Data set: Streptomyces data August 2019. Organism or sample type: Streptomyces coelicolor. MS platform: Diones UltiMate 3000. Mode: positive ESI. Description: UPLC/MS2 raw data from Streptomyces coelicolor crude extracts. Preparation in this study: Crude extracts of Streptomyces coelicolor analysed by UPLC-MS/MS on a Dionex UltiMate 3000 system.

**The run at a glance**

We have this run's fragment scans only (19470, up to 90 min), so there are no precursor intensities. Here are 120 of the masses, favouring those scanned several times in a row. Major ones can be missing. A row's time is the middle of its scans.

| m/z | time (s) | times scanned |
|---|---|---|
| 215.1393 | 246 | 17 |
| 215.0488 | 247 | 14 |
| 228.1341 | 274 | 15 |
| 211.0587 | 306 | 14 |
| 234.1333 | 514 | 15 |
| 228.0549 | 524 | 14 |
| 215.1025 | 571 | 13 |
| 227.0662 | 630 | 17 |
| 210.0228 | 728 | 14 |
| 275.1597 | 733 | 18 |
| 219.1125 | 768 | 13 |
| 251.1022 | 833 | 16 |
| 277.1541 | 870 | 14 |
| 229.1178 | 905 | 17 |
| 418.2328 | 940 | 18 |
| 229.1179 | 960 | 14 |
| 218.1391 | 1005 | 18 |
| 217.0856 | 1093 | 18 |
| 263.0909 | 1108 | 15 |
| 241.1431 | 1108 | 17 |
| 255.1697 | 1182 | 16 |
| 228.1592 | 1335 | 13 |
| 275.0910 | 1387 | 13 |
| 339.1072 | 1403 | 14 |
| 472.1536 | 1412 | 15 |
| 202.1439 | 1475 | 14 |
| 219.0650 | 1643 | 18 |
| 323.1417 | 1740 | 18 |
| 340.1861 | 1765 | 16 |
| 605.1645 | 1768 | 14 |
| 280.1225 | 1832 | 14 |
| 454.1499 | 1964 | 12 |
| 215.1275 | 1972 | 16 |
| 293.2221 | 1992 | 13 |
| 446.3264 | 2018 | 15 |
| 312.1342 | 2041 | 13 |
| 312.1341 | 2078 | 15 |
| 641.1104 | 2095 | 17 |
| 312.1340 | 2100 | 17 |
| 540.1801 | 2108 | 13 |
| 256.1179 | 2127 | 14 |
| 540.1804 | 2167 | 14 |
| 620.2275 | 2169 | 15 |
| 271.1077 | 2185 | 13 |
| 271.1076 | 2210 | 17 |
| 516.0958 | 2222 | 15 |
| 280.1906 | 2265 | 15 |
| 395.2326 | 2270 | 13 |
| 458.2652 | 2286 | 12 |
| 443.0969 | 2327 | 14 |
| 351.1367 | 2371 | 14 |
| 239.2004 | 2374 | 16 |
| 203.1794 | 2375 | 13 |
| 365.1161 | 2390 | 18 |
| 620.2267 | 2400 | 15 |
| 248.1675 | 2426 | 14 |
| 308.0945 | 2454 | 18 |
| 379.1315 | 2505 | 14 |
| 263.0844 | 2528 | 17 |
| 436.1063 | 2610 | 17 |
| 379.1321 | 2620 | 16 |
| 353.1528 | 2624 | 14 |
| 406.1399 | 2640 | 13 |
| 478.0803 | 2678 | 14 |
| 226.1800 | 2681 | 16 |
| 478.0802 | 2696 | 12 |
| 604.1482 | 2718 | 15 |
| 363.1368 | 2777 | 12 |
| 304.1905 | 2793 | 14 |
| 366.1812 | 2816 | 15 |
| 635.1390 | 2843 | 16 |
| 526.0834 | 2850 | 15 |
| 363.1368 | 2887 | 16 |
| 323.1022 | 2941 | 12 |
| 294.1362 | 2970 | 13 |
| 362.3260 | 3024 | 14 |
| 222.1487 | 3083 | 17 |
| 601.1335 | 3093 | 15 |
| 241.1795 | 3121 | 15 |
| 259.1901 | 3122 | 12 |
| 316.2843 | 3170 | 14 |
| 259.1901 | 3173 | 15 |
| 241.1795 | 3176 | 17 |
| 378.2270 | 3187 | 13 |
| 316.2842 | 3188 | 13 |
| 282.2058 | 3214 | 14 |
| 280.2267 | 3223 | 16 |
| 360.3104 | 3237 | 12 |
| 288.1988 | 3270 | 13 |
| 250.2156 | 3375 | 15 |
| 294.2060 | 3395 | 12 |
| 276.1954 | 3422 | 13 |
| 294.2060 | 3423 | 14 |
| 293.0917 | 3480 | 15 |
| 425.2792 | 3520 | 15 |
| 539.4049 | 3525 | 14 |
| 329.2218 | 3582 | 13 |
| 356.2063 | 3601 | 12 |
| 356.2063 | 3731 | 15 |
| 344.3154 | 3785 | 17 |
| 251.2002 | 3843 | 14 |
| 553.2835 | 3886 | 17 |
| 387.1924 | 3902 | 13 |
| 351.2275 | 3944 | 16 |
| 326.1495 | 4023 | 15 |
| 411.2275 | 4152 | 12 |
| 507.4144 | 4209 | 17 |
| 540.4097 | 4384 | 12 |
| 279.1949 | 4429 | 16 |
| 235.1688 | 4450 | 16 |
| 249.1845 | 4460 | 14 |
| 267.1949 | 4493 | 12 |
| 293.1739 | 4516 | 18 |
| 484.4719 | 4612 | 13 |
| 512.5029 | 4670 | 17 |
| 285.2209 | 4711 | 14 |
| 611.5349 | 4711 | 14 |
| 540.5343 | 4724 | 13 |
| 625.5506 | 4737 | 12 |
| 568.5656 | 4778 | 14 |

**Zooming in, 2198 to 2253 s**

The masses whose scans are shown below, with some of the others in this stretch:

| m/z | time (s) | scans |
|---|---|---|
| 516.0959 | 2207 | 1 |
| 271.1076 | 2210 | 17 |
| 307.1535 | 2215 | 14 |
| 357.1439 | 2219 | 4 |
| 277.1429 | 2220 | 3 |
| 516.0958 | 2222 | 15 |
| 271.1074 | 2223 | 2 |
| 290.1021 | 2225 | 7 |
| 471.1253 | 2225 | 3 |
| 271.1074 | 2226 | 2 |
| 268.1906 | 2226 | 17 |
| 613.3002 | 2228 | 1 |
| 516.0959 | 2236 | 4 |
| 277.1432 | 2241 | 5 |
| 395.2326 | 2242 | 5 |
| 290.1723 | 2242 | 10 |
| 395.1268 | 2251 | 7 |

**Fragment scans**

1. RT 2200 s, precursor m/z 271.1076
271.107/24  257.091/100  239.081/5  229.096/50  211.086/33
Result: Ion C15H15N2O3+, likely [M+H]+ of C15H14N2O3; structure open. (p = 1.00).
Possible structures for C15H14N2O3 [M+H]+ (probability): Sphecoline C, COC(=O)c1cc2c([nH]c3ccccc32)c(C(C)O)n1 (14%); COC(=O)c1cc2c([nH]c3ccccc32)c(CCO)n1 (in silico) (4%); something else (82%)
Peak formulas, by exact mass: m/z 211.086 C13H11N2O+; m/z 229.096 C13H13N2O2+; m/z 239.081 C14H11N2O2+; m/z 257.091 C14H13N2O3+; m/z 271.107 C15H15N2O3+ (precursor)

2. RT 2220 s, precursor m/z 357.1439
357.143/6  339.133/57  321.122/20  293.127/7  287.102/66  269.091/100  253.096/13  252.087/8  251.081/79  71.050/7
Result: Ion C19H21N2O5+, likely [M+H]+ of C19H20N2O5; structure open. (p = 0.90).
Peak formulas, by exact mass: m/z 71.050 C4H7O+; m/z 251.081 C15H11N2O2+; m/z 252.087 C12H14NO5+; m/z 253.096 C15H13N2O2+; m/z 269.091 C15H13N2O3+; m/z 287.102 C15H15N2O4+; m/z 293.127 C18H17N2O2+; m/z 321.122 C19H17N2O3+; m/z 339.133 C19H19N2O4+; m/z 357.143 C19H21N2O5+ (precursor)

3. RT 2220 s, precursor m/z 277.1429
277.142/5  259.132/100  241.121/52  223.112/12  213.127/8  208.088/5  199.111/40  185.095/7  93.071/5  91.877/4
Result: Ion C16H21O4+, likely [M+H]+ of C16H20O4; structure open. (p = 0.89).
Peak formulas, by exact mass: m/z 185.095 C13H13O+; m/z 199.111 C14H15O+; m/z 213.127 C15H17O+; m/z 223.112 C16H15O+; m/z 241.121 C16H17O2+; m/z 259.132 C16H19O3+; m/z 277.142 C16H21O4+ (precursor)

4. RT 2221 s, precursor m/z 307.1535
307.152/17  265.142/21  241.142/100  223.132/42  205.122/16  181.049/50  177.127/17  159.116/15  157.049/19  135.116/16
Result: The ion is C17H23O5+. (p = 1.00).
Peak formulas, by exact mass: m/z 135.116 C10H15+; m/z 157.049 C7H9O4+; m/z 159.116 C12H15+; m/z 177.127 C12H17O+; m/z 181.049 C9H9O4+; m/z 205.122 C13H17O2+; m/z 223.132 C13H19O3+; m/z 241.142 C13H21O4+; m/z 265.142 C15H21O4+; m/z 307.152 C17H23O5+ (precursor)

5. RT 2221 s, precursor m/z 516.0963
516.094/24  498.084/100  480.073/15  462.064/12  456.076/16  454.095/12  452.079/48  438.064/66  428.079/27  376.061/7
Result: Mass differences fit H2O to 498.084, 2 H2O to 480.073, C2H4O2 to 456.076, CH2O2 + H2O to 452.079. Candidate ion formulas, none certain: C24H22NO10S+ 0.53. Assuming C24H22NO10S+: fragment formulas: 498.084 C24H20NO9S+, 480.073 C24H18NO8S+, 462.064 C24H16NO7S+, 456.076 C22H18NO8S+, 454.095 C23H20NO7S+, 452.079 C23H18NO7S+, 438.064 C22H16NO7S+, 428.079 C21H18NO7S+, 376.061 C21H14NO4S+. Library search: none.

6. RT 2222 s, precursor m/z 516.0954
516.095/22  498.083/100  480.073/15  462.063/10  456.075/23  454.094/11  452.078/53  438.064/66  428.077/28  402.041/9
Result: Mass differences fit H2O to 498.083, 2 H2O to 480.073, C2H4O2 to 456.075, CH2O2 + H2O to 452.078. Candidate ion formulas, none certain: C24H22NO10S+ 0.56. Assuming C24H22NO10S+: fragments: 498.083 C24H20NO9S+, 480.073 C24H18NO8S+, 462.063 C24H16NO7S+, 456.075 C22H18NO8S+, 454.094 C23H20NO7S+, 452.078 C23H18NO7S+, 438.064 C22H16NO7S+, 402.041 C22H12NO5S+. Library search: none.

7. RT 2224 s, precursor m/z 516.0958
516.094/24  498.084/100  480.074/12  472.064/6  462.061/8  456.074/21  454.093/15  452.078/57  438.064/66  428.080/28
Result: Mass differences fit H2O to 498.084, 2 H2O to 480.074, C2H4O2 to 456.074, CH2O2 + H2O to 452.078. Candidate ion formulas, none certain: C18H23NNaO15+ 0.59; C13H27NO18P+ 0.15; C24H22NO10S+ 0.13. If right, neutral C18H23NO15, [M+Na]+. Assuming C18H23NNaO15+: fragments: 498.084 C18H21NNaO14+, 454.093 C17H21NNaO12+, 452.078 C17H19NNaO12+. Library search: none.

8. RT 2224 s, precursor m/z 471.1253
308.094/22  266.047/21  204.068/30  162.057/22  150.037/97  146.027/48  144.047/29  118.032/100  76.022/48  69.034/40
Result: Ion C20H27N2O7S2+, likely [M+H]+ of C20H26N2O7S2; structure open. (p = 0.80).
Peak formulas, by exact mass: m/z 69.034 C4H5O+; m/z 76.022 C2H6NS+; m/z 118.032 C4H8NOS+; m/z 144.047 C6H10NOS+; m/z 146.027 C5H8NO2S+; m/z 150.037 C8H8NS+; m/z 162.057 C6H12NO2S+; m/z 204.068 C8H14NO3S+; m/z 266.047 C12H12NO4S+; m/z 308.094 C15H18NO4S+

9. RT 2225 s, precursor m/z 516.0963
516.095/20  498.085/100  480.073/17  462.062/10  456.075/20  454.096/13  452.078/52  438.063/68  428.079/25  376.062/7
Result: Mass differences fit H2O to 498.085, 2 H2O to 480.073, C2H4O2 to 456.075, CH2O2 + H2O to 452.078. Candidate ion formulas, none certain: C24H22NO10S+ 0.57. Assuming C24H22NO10S+: assigned product ions: 498.085 C24H20NO9S+, 480.073 C24H18NO8S+, 462.062 C24H16NO7S+, 456.075 C22H18NO8S+, 454.096 C23H20NO7S+, 452.078 C23H18NO7S+, 438.063 C22H16NO7S+, 428.079 C21H18NO7S+, 376.062 C21H14NO4S+. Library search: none.

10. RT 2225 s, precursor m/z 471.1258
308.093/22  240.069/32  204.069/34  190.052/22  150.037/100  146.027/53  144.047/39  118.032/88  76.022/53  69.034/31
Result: Ion C20H27N2O7S2+, likely [M+H]+ of C20H26N2O7S2; structure open. (p = 0.80).
Peak formulas, by exact mass: m/z 69.034 C4H5O+; m/z 76.022 C2H6NS+; m/z 118.032 C4H8NOS+; m/z 144.047 C6H10NOS+; m/z 146.027 C5H8NO2S+; m/z 150.037 C8H8NS+; m/z 190.052 C7H12NO3S+; m/z 204.069 C8H14NO3S+; m/z 240.069 C11H14NO3S+

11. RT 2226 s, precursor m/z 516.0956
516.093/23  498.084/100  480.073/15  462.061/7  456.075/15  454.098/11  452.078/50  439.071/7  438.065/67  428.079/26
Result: Mass differences fit H2O to 498.084, 2 H2O to 480.073, C2H4O2 to 456.075, CH2O2 + H2O to 452.078. Candidate ion formulas, none certain: C24H22NO10S+ 0.18. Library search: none.

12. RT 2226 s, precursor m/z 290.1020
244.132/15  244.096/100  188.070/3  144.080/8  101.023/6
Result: Ion C15H16NO5+, likely [M+H]+ of C15H15NO5; structure open. (p = 0.97).
Peak formulas, by exact mass: m/z 101.023 C4H5O3+; m/z 144.080 C10H10N+; m/z 244.096 C14H14NO3+

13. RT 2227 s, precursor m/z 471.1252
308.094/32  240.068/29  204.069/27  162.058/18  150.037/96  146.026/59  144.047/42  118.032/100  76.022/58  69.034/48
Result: Ion C20H27N2O7S2+, likely [M+H]+ of C20H26N2O7S2; structure open. (p = 0.80).
Peak formulas, by exact mass: m/z 69.034 C4H5O+; m/z 76.022 C2H6NS+; m/z 118.032 C4H8NOS+; m/z 144.047 C6H10NOS+; m/z 146.026 C5H8NO2S+; m/z 150.037 C8H8NS+; m/z 162.058 C6H12NO2S+; m/z 204.069 C8H14NO3S+; m/z 240.068 C11H14NO3S+; m/z 308.094 C15H18NO4S+

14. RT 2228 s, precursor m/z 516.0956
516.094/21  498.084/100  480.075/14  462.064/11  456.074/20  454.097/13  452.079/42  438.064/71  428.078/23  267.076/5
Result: Mass differences fit H2O to 498.084, 2 H2O to 480.075, C2H4O2 to 456.074, CH2O2 + H2O to 452.079. Candidate ion formulas, none certain: C20H22NO15+ 0.64; C24H22NO10S+ 0.16. Assuming C20H22NO15+: fragment formulas: 498.084 C20H20NO14+, 480.075 C20H18NO13+, 462.064 C20H16NO12+, 456.074 C18H18NO13+, 454.097 C19H20NO12+, 438.064 C18H16NO12+. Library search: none.

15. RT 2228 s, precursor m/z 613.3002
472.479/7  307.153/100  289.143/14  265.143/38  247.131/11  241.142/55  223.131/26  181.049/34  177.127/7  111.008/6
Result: Ion formula probably C34H45O10+. (p = 0.51).
Peak formulas, by exact mass: m/z 111.008 C5H3O3+; m/z 177.127 C12H17O+; m/z 181.049 C9H9O4+; m/z 223.131 C13H19O3+; m/z 241.142 C13H21O4+; m/z 247.131 C15H19O3+; m/z 265.143 C15H21O4+; m/z 289.143 C17H21O4+; m/z 307.153 C17H23O5+

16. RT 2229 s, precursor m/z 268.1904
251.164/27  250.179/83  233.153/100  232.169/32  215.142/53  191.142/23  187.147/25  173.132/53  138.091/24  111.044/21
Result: Ion C15H26NO3+, likely [M+H]+ of C15H25NO3; structure open. (p = 0.84).
Peak formulas, by exact mass: m/z 111.044 C6H7O2+; m/z 138.091 C8H12NO+; m/z 173.132 C13H17+; m/z 187.147 C14H19+; m/z 191.142 C13H19O+; m/z 215.142 C15H19O+; m/z 232.169 C15H22NO+; m/z 233.153 C15H21O2+; m/z 250.179 C15H24NO2+; m/z 251.164 C15H23O3+

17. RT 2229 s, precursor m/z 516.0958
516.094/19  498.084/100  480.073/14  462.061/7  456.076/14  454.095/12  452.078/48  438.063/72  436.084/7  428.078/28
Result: Mass differences fit H2O to 498.084, 2 H2O to 480.073, CH2O2 + H2O to 452.078. Candidate ion formulas, none certain: C18H23NNaO15+ 0.69; C24H22NO10S+ 0.16. If right, neutral C18H23NO15, [M+Na]+. Assuming C18H23NNaO15+: assigned product ions: 498.084 C18H21NNaO14+, 454.095 C17H21NNaO12+, 452.078 C17H19NNaO12+, 436.084 C17H19NNaO11+, 428.078 C15H19NNaO12+. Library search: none.

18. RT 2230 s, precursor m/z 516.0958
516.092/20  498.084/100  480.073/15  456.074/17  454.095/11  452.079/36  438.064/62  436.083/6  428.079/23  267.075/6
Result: Mass differences fit H2O to 498.084, 2 H2O to 480.073, C2H4O2 to 456.074, CH2O2 + H2O to 452.079. Candidate ion formulas, none certain: C24H22NO10S+ 0.52. Assuming C24H22NO10S+: fragment formulas: 498.084 C24H20NO9S+, 480.073 C24H18NO8S+, 456.074 C22H18NO8S+, 454.095 C23H20NO7S+, 452.079 C23H18NO7S+, 438.064 C22H16NO7S+, 436.083 C23H18NO6S+, 428.079 C21H18NO7S+. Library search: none.

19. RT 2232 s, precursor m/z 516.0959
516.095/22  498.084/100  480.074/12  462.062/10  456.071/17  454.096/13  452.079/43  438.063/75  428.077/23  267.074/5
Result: Mass differences fit H2O to 498.084, 2 H2O to 480.074, 3 H2O to 462.062, CH2O2 + H2O to 452.079. Candidate ion formulas, none certain: C18H23NNaO15+ 0.69; C24H22NO10S+ 0.15; C13H27NO18P+ 0.10. If right, neutral C18H23NO15, [M+Na]+. Assuming C18H23NNaO15+: peaks explained: 498.084 C18H21NNaO14+, 456.071 C16H19NNaO13+, 454.096 C17H21NNaO12+, 452.079 C17H19NNaO12+, 428.077 C15H19NNaO12+. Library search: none.

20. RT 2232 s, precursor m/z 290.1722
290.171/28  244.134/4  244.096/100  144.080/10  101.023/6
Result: The ion is C15H25NNaO3+. This ion alone may not settle the call. Some main peaks are unassigned, so the spectrum may be mixed.

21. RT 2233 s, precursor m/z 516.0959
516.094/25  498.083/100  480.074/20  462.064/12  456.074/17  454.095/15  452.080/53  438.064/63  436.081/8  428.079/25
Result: Mass differences fit H2O to 498.083, 2 H2O to 480.074, C2H4O2 to 456.074, CH2O2 + H2O to 452.080. Candidate ion formulas, none certain: C18H23NNaO15+ 0.76; C24H22NO10S+ 0.15. If right, neutral C18H23NO15, [M+Na]+. Assuming C18H23NNaO15+: fragments: 498.083 C18H21NNaO14+, 454.095 C17H21NNaO12+, 452.080 C17H19NNaO12+. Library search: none.

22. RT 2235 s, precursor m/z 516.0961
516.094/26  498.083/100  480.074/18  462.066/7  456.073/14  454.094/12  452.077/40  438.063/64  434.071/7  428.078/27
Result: Mass differences fit H2O to 498.083, 2 H2O to 480.074, C2H4O2 to 456.073, CH2O2 + H2O to 452.077. Formula: undetermined. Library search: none.

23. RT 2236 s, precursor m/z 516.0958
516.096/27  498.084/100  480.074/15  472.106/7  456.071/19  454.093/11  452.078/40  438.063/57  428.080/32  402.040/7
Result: Mass differences fit H2O to 498.084, 2 H2O to 480.074, C2H4O2 to 456.071, CH2O2 + H2O to 452.078. Candidate ion formulas, none certain: C18H23NNaO15+ 0.73; C13H27NO18P+ 0.16; C24H22NO10S+ 0.10. If right, neutral C18H23NO15, [M+Na]+. Assuming C18H23NNaO15+: assigned ions: 498.084 C18H21NNaO14+, 472.106 C17H23NNaO13+, 456.071 C16H19NNaO13+, 454.093 C17H21NNaO12+, 452.078 C17H19NNaO12+. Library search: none.

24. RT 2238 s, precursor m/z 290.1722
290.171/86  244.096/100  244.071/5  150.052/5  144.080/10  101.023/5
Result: Ion formula probably C15H25NNaO3+. This scan alone may not settle the call. Some main peaks are unassigned, so the spectrum may be mixed.

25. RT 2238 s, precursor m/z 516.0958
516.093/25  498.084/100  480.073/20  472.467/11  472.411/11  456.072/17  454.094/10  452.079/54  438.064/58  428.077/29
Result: Mass differences fit H2O to 498.084, 2 H2O to 480.073, C2H4O2 to 456.072, CH2O2 + H2O to 452.079. Candidate ion formulas, none certain: C24H22NO10S+ 0.26. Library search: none.

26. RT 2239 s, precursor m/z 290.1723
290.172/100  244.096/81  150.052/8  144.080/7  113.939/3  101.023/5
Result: Ion formula probably C15H25NNaO3+. This scan alone may not settle the call.

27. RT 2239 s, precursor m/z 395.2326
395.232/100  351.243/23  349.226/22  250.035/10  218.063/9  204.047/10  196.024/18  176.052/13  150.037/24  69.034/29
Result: The ion is C24H31N2O3+. This scan alone may not settle the call. (p = 0.94).
Peak formulas, by exact mass: m/z 69.034 C4H5O+; m/z 349.226 C23H29N2O+; m/z 351.243 C23H31N2O+; m/z 395.232 C24H31N2O3+ (precursor)

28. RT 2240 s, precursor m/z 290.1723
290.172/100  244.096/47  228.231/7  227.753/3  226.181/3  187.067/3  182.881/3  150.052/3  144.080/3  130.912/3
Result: Ion formula probably C15H25NNaO3+. This scan alone may not settle the call.

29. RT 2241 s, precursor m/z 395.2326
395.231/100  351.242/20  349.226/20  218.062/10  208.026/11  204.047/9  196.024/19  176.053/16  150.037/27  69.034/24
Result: The ion is C24H31N2O3+. This scan alone may not settle the call.

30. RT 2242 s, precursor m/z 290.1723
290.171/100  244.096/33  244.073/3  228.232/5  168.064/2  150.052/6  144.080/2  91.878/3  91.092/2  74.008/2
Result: Ion formula probably C15H25NNaO3+. This scan alone may not settle the call.

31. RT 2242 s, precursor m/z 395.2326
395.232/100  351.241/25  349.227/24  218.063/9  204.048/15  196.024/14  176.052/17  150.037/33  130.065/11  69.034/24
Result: Ion formula probably C24H31N2O3+. (p = 0.53).
Peak formulas, by exact mass: m/z 69.034 C4H5O+; m/z 130.065 C9H8N+; m/z 349.227 C23H29N2O+; m/z 351.241 C23H31N2O+; m/z 395.232 C24H31N2O3+ (precursor)

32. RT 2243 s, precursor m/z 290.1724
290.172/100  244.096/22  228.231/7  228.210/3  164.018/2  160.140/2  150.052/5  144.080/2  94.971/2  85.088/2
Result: Ion formula probably C15H25NNaO3+. This scan alone may not settle the call.

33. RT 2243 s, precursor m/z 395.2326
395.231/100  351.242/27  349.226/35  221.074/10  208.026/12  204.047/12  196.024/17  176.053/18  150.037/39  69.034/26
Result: The ion is C24H31N2O3+. This scan alone may not settle the call.

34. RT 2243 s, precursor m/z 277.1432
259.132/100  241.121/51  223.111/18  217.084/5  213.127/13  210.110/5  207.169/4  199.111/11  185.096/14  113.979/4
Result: Ion C16H21O4+, likely [M+H]+ of C16H20O4; structure open. (p = 0.89).
Peak formulas, by exact mass: m/z 185.096 C13H13O+; m/z 199.111 C14H15O+; m/z 213.127 C15H17O+; m/z 217.084 C13H13O3+; m/z 223.111 C16H15O+; m/z 241.121 C16H17O2+; m/z 259.132 C16H19O3+

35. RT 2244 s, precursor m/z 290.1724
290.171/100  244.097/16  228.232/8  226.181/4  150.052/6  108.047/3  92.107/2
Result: Ion formula probably C15H25NNaO3+.

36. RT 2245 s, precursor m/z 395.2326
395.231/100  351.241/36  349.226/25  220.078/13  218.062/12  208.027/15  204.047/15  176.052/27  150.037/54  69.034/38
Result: Ion formula probably C24H31N2O3+. (p = 0.53).
Peak formulas, by exact mass: m/z 69.034 C4H5O+; m/z 349.226 C23H29N2O+; m/z 351.241 C23H31N2O+; m/z 395.231 C24H31N2O3+ (precursor)

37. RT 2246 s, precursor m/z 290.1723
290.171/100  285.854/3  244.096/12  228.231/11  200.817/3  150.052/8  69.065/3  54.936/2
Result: Ion formula probably C15H25NNaO3+.

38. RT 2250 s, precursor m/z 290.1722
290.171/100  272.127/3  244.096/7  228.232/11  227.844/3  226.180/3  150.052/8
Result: Ion formula probably C15H25NNaO3+.

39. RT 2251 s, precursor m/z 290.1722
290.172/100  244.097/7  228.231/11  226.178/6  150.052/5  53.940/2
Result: Ion formula probably C15H25NNaO3+.

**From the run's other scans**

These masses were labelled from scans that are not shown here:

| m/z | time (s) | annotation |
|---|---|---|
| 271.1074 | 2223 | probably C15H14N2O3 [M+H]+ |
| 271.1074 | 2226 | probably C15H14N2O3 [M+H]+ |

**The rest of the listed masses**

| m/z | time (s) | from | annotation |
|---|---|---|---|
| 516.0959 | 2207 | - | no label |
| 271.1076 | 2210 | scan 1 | probably C15H14N2O3 [M+H]+ |
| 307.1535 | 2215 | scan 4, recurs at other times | C17H23O5+ (perhaps background, or a peak's tail) |
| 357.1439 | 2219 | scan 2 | probably C19H20N2O5 [M+H]+ |
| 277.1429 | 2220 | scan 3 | probably C16H20O4 [M+H]+ |
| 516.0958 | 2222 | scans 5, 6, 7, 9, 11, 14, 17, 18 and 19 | no label |
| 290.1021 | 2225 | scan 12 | probably C15H15NO5 [M+H]+ |
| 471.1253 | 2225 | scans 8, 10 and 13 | probably C20H26N2O7S2 [M+H]+ |
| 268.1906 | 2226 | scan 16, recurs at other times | probably C15H25NO3 [M+H]+ (perhaps background, or a peak's tail) |
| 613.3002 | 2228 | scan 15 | tentatively C34H45O10+ |
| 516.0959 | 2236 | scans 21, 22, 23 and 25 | no label |
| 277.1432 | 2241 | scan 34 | probably C16H20O4 [M+H]+ |
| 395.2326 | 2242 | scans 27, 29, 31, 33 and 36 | probably C24H31N2O3+ |
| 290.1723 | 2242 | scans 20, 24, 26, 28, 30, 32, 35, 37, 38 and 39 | probably C15H25NNaO3+ (the spectrum may be mixed) |
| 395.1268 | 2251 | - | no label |